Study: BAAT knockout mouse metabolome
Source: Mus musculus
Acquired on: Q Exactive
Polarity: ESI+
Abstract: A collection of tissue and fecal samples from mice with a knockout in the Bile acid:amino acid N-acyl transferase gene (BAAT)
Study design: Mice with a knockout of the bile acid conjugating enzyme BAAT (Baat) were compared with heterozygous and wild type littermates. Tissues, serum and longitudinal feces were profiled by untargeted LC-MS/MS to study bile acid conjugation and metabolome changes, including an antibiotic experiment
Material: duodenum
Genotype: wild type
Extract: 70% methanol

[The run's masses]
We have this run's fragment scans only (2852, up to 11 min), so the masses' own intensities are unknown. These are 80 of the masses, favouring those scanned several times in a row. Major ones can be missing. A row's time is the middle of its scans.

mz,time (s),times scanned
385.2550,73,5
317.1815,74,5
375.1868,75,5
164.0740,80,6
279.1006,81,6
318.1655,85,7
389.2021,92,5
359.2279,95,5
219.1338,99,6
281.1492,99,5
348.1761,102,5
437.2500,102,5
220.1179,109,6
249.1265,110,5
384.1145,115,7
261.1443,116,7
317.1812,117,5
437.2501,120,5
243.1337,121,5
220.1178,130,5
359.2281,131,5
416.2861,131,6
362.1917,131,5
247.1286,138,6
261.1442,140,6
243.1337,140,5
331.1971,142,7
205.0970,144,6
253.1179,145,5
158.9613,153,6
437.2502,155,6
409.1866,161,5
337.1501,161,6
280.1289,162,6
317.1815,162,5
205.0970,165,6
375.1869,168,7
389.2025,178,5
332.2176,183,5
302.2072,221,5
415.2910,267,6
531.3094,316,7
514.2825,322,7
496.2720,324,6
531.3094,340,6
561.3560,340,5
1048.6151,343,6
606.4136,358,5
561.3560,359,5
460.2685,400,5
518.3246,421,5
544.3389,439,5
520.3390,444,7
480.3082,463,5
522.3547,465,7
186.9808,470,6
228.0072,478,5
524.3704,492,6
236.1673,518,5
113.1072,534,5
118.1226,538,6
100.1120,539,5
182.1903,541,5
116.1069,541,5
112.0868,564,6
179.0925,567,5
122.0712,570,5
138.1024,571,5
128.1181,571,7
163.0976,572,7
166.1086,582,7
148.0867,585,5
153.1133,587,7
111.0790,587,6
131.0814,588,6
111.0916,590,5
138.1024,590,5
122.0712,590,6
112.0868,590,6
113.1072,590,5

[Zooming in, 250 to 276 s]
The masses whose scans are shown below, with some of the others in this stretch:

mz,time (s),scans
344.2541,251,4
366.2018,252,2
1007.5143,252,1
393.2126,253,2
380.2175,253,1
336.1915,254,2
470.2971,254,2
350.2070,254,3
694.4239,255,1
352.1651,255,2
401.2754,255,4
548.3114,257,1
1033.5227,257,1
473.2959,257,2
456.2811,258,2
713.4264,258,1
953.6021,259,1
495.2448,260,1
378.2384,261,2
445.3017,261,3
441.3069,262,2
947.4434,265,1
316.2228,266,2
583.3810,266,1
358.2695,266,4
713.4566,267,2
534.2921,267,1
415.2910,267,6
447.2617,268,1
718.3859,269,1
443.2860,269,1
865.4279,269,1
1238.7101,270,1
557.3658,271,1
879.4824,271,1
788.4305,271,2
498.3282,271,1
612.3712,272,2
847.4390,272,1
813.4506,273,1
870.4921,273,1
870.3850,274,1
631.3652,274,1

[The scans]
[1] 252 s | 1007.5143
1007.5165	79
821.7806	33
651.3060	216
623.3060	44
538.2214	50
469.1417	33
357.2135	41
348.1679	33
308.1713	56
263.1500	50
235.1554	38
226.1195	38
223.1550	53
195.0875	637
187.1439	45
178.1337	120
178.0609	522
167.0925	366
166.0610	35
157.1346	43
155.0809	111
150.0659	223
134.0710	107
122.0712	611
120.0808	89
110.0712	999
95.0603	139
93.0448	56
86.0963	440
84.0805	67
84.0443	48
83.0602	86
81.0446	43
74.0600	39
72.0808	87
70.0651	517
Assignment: By mass alone: 167.0925 C7H11N4O+, 155.0809 C7H11N2O2+, 134.0710 C7H8N3+, 122.0712 C6H8N3+, 120.0808 C8H10N+, 110.0712 C5H8N3+, 95.0603 C5H7N2+, 93.0448 C5H5N2+, 86.0963 C5H12N+, 84.0805 C5H10N+, 83.0602 C4H7N2+, 72.0808 C4H10N+, 70.0651 C4H8N+. No formula scored well. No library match.

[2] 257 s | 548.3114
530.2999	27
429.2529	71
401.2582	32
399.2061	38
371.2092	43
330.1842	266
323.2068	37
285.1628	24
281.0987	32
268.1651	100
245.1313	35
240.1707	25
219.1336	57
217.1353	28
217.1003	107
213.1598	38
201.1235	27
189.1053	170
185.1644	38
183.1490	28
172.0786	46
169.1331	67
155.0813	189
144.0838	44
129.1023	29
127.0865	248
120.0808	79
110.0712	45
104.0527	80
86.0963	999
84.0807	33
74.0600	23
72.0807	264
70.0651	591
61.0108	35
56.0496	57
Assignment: Ion formula probably C24H46N5O7S+. This ion alone may not settle the call.
Peaks: m/z 56.0496 C3H6N+; m/z 70.0651 C4H8N+; m/z 72.0807 C4H10N+; m/z 86.0963 C5H12N+; m/z 104.0527 C4H10NS+; m/z 110.0712 C5H8N3+; m/z 120.0808 C8H10N+; m/z 127.0865 C6H11N2O+; m/z 144.0838 C7H14NS+; m/z 155.0813 C7H11N2O2+; m/z 169.1331 C9H17N2O+; m/z 172.0786 C8H14NOS+; m/z 189.1053 C8H17N2OS+; m/z 219.1336 C9H19N2O4+; m/z 268.1651 C13H22N3O3+; m/z 330.1842 C15H28N3O3S+; m/z 371.2092 C16H35O7S+; m/z 429.2529 C20H37N4O4S+

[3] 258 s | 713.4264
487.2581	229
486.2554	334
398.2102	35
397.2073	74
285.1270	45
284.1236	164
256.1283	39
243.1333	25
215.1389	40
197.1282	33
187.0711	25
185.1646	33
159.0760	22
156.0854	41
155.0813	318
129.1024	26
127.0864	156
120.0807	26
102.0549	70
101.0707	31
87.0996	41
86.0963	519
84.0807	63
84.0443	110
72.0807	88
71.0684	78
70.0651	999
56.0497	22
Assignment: C33H58N7O10+; most likely C33H57N7O10 as [M+H]+. No structure assigned. The selected precursor is its M+1 isotope peak.

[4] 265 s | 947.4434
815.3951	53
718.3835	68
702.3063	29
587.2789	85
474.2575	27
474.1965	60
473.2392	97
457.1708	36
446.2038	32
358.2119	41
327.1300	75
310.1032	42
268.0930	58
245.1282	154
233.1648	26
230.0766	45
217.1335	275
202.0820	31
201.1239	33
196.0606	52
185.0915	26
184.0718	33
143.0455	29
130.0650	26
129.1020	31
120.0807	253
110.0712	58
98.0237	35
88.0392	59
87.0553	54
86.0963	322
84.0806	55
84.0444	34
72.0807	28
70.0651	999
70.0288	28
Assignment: C42H63N10O15+; most likely C42H62N10O15 as [M+H]+. No structure assigned.
Peaks: m/z 70.0651 C4H8N+; m/z 84.0806 C5H10N+; m/z 86.0963 C5H12N+; m/z 87.0553 C3H7N2O+; m/z 88.0392 C3H6NO2+; m/z 110.0712 C5H8N3+; m/z 120.0807 C8H10N+; m/z 217.1335 C13H17N2O+; m/z 230.0766 C8H12N3O5+; m/z 245.1282 C14H17N2O2+; m/z 358.2119 C20H28N3O3+

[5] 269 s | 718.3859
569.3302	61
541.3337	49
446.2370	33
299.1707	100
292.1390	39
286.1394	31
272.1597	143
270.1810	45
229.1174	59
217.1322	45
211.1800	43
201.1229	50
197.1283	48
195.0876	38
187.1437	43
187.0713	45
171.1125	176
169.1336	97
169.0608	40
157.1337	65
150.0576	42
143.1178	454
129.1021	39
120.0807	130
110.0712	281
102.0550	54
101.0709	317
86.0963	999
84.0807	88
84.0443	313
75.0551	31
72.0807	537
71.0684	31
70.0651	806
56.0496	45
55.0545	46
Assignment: By mass alone: 171.1125 C8H15N2O2+, 169.1336 C9H17N2O+, 157.1337 C8H17N2O+, 143.1178 C7H15N2O+, 120.0807 C8H10N+, 110.0712 C5H8N3+, 102.0550 C4H8NO2+, 101.0709 C4H9N2O+, 86.0963 C5H12N+, 84.0807 C5H10N+, 84.0443 C4H6NO+, 72.0807 C4H10N+, 70.0651 C4H8N+. No formula scored well. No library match.

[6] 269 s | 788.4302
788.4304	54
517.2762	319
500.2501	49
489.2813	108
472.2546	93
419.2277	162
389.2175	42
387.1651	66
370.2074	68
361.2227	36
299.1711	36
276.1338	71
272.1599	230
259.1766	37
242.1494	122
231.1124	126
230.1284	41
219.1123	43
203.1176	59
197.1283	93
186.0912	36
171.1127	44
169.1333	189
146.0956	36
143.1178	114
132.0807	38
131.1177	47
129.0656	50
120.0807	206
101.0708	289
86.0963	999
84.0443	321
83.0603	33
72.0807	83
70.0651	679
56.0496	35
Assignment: C37H58N9O10+; most likely C37H57N9O10 as [M+H]+. No structure assigned.
Peaks: m/z 70.0651 C4H8N+; m/z 72.0807 C4H10N+; m/z 84.0443 C4H6NO+; m/z 86.0963 C5H12N+; m/z 101.0708 C4H9N2O+; m/z 120.0807 C8H10N+; m/z 129.0656 C5H9N2O2+; m/z 131.1177 C6H15N2O+; m/z 143.1178 C7H15N2O+; m/z 169.1333 C9H17N2O+; m/z 171.1127 C8H15N2O2+; m/z 197.1283 C10H17N2O2+; m/z 203.1176 C12H15N2O+; m/z 219.1123 C12H15N2O2+; m/z 230.1284 C13H16N3O+; m/z 231.1124 C13H15N2O2+; m/z 242.1494 C11H20N3O3+; m/z 272.1599 C12H22N3O4+; m/z 276.1338 C14H18N3O3+; m/z 788.4304 C37H58N9O10+ precursor

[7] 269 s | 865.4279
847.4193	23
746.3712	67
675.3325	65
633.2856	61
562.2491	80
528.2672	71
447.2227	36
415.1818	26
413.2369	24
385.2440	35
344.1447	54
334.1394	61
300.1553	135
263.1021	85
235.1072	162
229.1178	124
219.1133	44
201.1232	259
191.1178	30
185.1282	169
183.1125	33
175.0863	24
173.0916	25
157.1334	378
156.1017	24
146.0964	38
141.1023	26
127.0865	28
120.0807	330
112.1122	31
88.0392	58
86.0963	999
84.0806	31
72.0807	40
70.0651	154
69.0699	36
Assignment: Ion formula probably C39H61N8O14+.
Peaks: m/z 70.0651 C4H8N+; m/z 72.0807 C4H10N+; m/z 86.0963 C5H12N+; m/z 88.0392 C3H6NO2+; m/z 120.0807 C8H10N+; m/z 157.1334 C8H17N2O+; m/z 185.1282 C9H17N2O2+; m/z 201.1232 C9H17N2O3+; m/z 219.1133 C12H15N2O2+; m/z 229.1178 C10H17N2O4+; m/z 235.1072 C12H15N2O3+; m/z 263.1021 C13H15N2O4+; m/z 334.1394 C16H20N3O5+; m/z 344.1447 C14H22N3O7+; m/z 746.3712 C35H52N7O11+

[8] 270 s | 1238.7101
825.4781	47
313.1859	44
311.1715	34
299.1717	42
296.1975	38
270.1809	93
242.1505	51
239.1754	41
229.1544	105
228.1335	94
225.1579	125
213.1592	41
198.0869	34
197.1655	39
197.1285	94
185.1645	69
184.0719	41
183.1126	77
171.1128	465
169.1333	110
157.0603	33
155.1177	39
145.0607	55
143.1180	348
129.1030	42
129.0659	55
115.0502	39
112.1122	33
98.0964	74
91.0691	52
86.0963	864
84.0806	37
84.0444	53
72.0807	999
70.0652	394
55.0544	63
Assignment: Ion formula probably C66H96N9O14+. This ion alone may not settle the call.
Peaks: m/z 55.0544 C4H7+; m/z 70.0652 C4H8N+; m/z 72.0807 C4H10N+; m/z 84.0444 C4H6NO+; m/z 86.0963 C5H12N+; m/z 98.0964 C6H12N+; m/z 129.0659 C5H9N2O2+; m/z 129.1030 C6H13N2O+; m/z 143.1180 C7H15N2O+; m/z 145.0607 C5H9N2O3+; m/z 169.1333 C9H17N2O+; m/z 171.1128 C8H15N2O2+; m/z 183.1126 C9H15N2O2+; m/z 184.0719 C7H10N3O3+; m/z 185.1645 C10H21N2O+; m/z 197.1285 C10H17N2O2+; m/z 213.1592 C11H21N2O2+; m/z 225.1579 C10H19N5O+•; m/z 228.1335 C10H18N3O3+; m/z 229.1544 C11H21N2O3+; m/z 239.1754 C13H23N2O2+; m/z 242.1505 C11H20N3O3+; m/z 270.1809 C13H24N3O3+

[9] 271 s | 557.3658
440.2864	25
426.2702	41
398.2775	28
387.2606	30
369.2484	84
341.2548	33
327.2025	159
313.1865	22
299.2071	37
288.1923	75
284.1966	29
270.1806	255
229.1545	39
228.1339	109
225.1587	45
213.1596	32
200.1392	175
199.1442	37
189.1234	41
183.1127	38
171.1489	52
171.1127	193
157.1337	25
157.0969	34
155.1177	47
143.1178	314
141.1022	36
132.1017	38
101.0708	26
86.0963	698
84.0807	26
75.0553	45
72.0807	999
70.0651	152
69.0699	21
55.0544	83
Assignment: By mass alone: 171.1489 C9H19N2O+, 171.1127 C8H15N2O2+, 143.1178 C7H15N2O+, 86.0963 C5H12N+, 72.0807 C4H10N+, 70.0651 C4H8N+, 55.0544 C4H7+. Ranked ion formulas (unconfirmed): C26H49N6O7+ 0.14. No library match.

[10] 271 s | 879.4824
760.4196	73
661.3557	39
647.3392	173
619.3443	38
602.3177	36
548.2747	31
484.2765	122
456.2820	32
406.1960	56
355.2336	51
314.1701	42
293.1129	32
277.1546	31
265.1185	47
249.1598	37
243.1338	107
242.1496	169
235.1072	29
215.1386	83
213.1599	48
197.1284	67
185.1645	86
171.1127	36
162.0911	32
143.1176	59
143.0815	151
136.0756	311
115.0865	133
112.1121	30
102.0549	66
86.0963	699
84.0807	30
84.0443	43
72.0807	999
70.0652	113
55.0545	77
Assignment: Ion formula probably C41H67N8O13+.
Peaks: m/z 55.0545 C4H7+; m/z 70.0652 C4H8N+; m/z 72.0807 C4H10N+; m/z 84.0443 C4H6NO+; m/z 86.0963 C5H12N+; m/z 102.0549 C4H8NO2+; m/z 115.0865 C5H11N2O+; m/z 136.0756 C8H10NO+; m/z 143.0815 C6H11N2O2+; m/z 143.1176 C7H15N2O+; m/z 185.1645 C10H21N2O+; m/z 197.1284 C10H17N2O2+; m/z 213.1599 C11H21N2O2+; m/z 215.1386 C10H19N2O3+; m/z 242.1496 C11H20N3O3+; m/z 243.1338 C11H19N2O4+; m/z 314.1701 C14H24N3O5+; m/z 406.1960 C20H28N3O6+; m/z 484.2765 C22H38N5O7+

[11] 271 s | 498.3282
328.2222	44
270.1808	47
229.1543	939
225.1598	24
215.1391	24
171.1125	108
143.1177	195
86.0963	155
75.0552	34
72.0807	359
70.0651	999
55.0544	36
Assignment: Tentatively CCC(C)C(N)C(=O)NC(C(=O)N1CCCC1C(=O)NC(C(=O)NC(C)C(=O)O)C(C)C)C(C)C or a related isomer (C24H43N5O6, [M+H]+).
Peaks: m/z 70.0651 C4H8N+; m/z 72.0807 C4H10N+; m/z 86.0963 C5H12N+; m/z 143.1177 C7H15N2O+; m/z 171.1125 C8H15N2O2+; m/z 229.1543 C11H21N2O3+; m/z 270.1808 C13H24N3O3+; m/z 328.2222 C16H30N3O4+

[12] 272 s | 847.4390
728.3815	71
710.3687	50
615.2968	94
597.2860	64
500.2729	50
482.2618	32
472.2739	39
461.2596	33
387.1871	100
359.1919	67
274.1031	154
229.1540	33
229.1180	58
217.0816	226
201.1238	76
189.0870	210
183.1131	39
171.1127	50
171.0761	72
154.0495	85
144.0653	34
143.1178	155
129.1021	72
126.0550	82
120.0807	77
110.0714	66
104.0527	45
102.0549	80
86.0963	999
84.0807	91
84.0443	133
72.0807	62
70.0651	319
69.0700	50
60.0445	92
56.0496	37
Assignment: By mass alone: 171.1127 C8H15N2O2+, 171.0761 C7H11N2O3+, 154.0495 C7H8NO3+, 143.1178 C7H15N2O+, 129.1021 C6H13N2O+, 126.0550 C6H8NO2+, 120.0807 C8H10N+, 110.0714 C5H8N3+, 102.0549 C4H8NO2+, 86.0963 C5H12N+, 84.0807 C5H10N+, 84.0443 C4H6NO+, 72.0807 C4H10N+, 70.0651 C4H8N+, 69.0700 C5H9+, 60.0445 C2H6NO+. No formula scored well. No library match.

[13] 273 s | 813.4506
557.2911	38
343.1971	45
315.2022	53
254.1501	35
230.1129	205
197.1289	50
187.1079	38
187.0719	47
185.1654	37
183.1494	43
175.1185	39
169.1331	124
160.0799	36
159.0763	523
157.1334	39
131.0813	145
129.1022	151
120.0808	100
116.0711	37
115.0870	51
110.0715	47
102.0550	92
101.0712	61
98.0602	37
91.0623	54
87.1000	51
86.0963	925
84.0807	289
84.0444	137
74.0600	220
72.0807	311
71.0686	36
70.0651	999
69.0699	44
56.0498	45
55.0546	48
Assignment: Ion formula probably C40H61N8O10+. This ion alone may not settle the call.
Peaks: m/z 55.0546 C4H7+; m/z 56.0498 C3H6N+; m/z 69.0699 C5H9+; m/z 70.0651 C4H8N+; m/z 72.0807 C4H10N+; m/z 74.0600 C3H8NO+; m/z 84.0444 C4H6NO+; m/z 84.0807 C5H10N+; m/z 86.0963 C5H12N+; m/z 101.0712 C4H9N2O+; m/z 102.0550 C4H8NO2+; m/z 110.0715 C5H8N3+; m/z 115.0870 C5H11N2O+; m/z 120.0808 C8H10N+; m/z 129.1022 C6H13N2O+; m/z 131.0813 C5H11N2O2+; m/z 159.0763 C6H11N2O3+; m/z 169.1331 C9H17N2O+; m/z 183.1494 C10H19N2O+; m/z 197.1289 C10H17N2O2+; m/z 230.1129 C9H16N3O4+; m/z 315.2022 C14H27N4O4+

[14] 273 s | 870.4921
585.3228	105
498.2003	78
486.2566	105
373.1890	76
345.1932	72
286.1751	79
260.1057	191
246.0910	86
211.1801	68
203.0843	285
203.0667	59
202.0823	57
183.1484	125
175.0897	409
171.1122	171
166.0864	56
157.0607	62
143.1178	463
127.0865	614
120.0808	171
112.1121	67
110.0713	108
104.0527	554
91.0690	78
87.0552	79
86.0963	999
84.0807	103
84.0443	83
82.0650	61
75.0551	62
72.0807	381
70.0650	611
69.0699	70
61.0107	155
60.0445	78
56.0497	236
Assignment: By mass alone: 171.1122 C8H15N2O2+, 166.0864 C9H12NO2+, 157.0607 C6H9N2O3+, 143.1178 C7H15N2O+, 127.0865 C6H11N2O+, 120.0808 C8H10N+, 112.1121 C7H14N+, 110.0713 C5H8N3+, 87.0552 C3H7N2O+, 86.0963 C5H12N+, 84.0807 C5H10N+, 84.0443 C4H6NO+, 82.0650 C5H8N+, 75.0551 C2H7N2O+, 72.0807 C4H10N+, 70.0650 C4H8N+, 69.0699 C5H9+, 60.0445 C2H6NO+, 56.0497 C3H6N+. No formula scored well. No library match.

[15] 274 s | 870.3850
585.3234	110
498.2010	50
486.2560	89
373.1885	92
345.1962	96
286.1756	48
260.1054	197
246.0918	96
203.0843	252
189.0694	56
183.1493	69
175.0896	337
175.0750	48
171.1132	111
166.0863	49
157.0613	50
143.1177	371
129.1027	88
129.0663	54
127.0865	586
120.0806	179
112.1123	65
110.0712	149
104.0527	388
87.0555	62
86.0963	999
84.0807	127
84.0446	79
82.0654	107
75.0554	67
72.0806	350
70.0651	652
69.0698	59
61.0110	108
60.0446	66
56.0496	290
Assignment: By mass alone: 171.1132 C8H15N2O2+, 143.1177 C7H15N2O+, 129.1027 C6H13N2O+, 129.0663 C5H9N2O2+, 127.0865 C6H11N2O+, 120.0806 C8H10N+, 112.1123 C7H14N+, 110.0712 C5H8N3+, 87.0555 C3H7N2O+, 86.0963 C5H12N+, 84.0807 C5H10N+, 84.0446 C4H6NO+, 82.0654 C5H8N+, 75.0554 C2H7N2O+, 72.0806 C4H10N+, 70.0651 C4H8N+, 69.0698 C5H9+, 60.0446 C2H6NO+, 56.0496 C3H6N+. No formula scored well. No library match.

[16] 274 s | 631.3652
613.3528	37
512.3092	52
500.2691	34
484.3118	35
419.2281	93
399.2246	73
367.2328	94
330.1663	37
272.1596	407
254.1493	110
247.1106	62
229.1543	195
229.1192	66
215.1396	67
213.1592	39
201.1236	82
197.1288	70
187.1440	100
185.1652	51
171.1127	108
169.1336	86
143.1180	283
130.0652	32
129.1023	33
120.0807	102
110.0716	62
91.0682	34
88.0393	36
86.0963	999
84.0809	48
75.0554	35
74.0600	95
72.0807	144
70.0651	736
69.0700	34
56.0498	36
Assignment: Ion formula probably C28H51N6O10+.
Peaks: m/z 70.0651 C4H8N+; m/z 72.0807 C4H10N+; m/z 74.0600 C3H8NO+; m/z 84.0809 C5H10N+; m/z 86.0963 C5H12N+; m/z 110.0716 C5H8N3+; m/z 120.0807 C8H10N+; m/z 143.1180 C7H15N2O+; m/z 169.1336 C9H17N2O+; m/z 171.1127 C8H15N2O2+; m/z 185.1652 C10H21N2O+; m/z 187.1440 C9H19N2O2+; m/z 197.1288 C10H17N2O2+; m/z 201.1236 C9H17N2O3+; m/z 215.1396 C10H19N2O3+; m/z 229.1192 C11H13N6+; m/z 229.1543 C11H21N2O3+; m/z 247.1106 C18H15O+; m/z 254.1493 C12H20N3O3+; m/z 272.1596 C12H22N3O4+; m/z 419.2281 C20H35O9+

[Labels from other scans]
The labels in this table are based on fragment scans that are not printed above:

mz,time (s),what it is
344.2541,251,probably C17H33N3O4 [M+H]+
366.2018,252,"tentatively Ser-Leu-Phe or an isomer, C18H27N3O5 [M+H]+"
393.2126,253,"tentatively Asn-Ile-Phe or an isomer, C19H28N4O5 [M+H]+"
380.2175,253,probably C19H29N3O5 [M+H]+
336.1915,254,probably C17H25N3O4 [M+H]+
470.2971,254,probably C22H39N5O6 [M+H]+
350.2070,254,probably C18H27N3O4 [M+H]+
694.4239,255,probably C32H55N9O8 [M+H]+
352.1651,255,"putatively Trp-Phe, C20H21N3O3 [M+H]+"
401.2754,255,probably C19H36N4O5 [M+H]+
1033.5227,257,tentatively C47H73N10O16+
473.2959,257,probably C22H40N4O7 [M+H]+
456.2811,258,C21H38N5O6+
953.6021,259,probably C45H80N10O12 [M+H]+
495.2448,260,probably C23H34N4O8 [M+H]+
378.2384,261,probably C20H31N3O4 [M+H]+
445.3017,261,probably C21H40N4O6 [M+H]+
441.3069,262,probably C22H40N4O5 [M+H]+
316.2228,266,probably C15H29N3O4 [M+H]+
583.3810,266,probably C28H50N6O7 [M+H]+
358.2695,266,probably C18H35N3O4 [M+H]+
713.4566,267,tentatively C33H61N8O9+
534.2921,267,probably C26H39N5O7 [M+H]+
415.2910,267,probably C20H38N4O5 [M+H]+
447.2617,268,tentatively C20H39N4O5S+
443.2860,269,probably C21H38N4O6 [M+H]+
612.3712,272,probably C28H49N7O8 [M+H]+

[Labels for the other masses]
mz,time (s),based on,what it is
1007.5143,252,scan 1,not assigned
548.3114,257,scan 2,tentatively C24H46N5O7S+
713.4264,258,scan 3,perhaps an isotope peak of C33H58N7O10+
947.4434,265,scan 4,probably C42H62N10O15 [M+H]+
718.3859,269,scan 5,not assigned
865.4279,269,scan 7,tentatively C39H61N8O14+
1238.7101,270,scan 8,tentatively C66H96N9O14+
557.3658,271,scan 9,not assigned
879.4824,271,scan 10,tentatively C41H67N8O13+
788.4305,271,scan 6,probably C37H57N9O10 [M+H]+
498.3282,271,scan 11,"tentatively CCC(C)C(N)C(=O)NC(C(=O)N1CCCC1C(=O)NC(C(=O)NC(C)C(=O)O)C(C)C)C(C)C or an isomer, C24H43N5O6 [M+H]+"
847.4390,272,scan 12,not assigned
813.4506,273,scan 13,tentatively C40H61N8O10+
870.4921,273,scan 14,not assigned
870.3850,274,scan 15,not assigned
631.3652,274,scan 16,tentatively C28H51N6O10+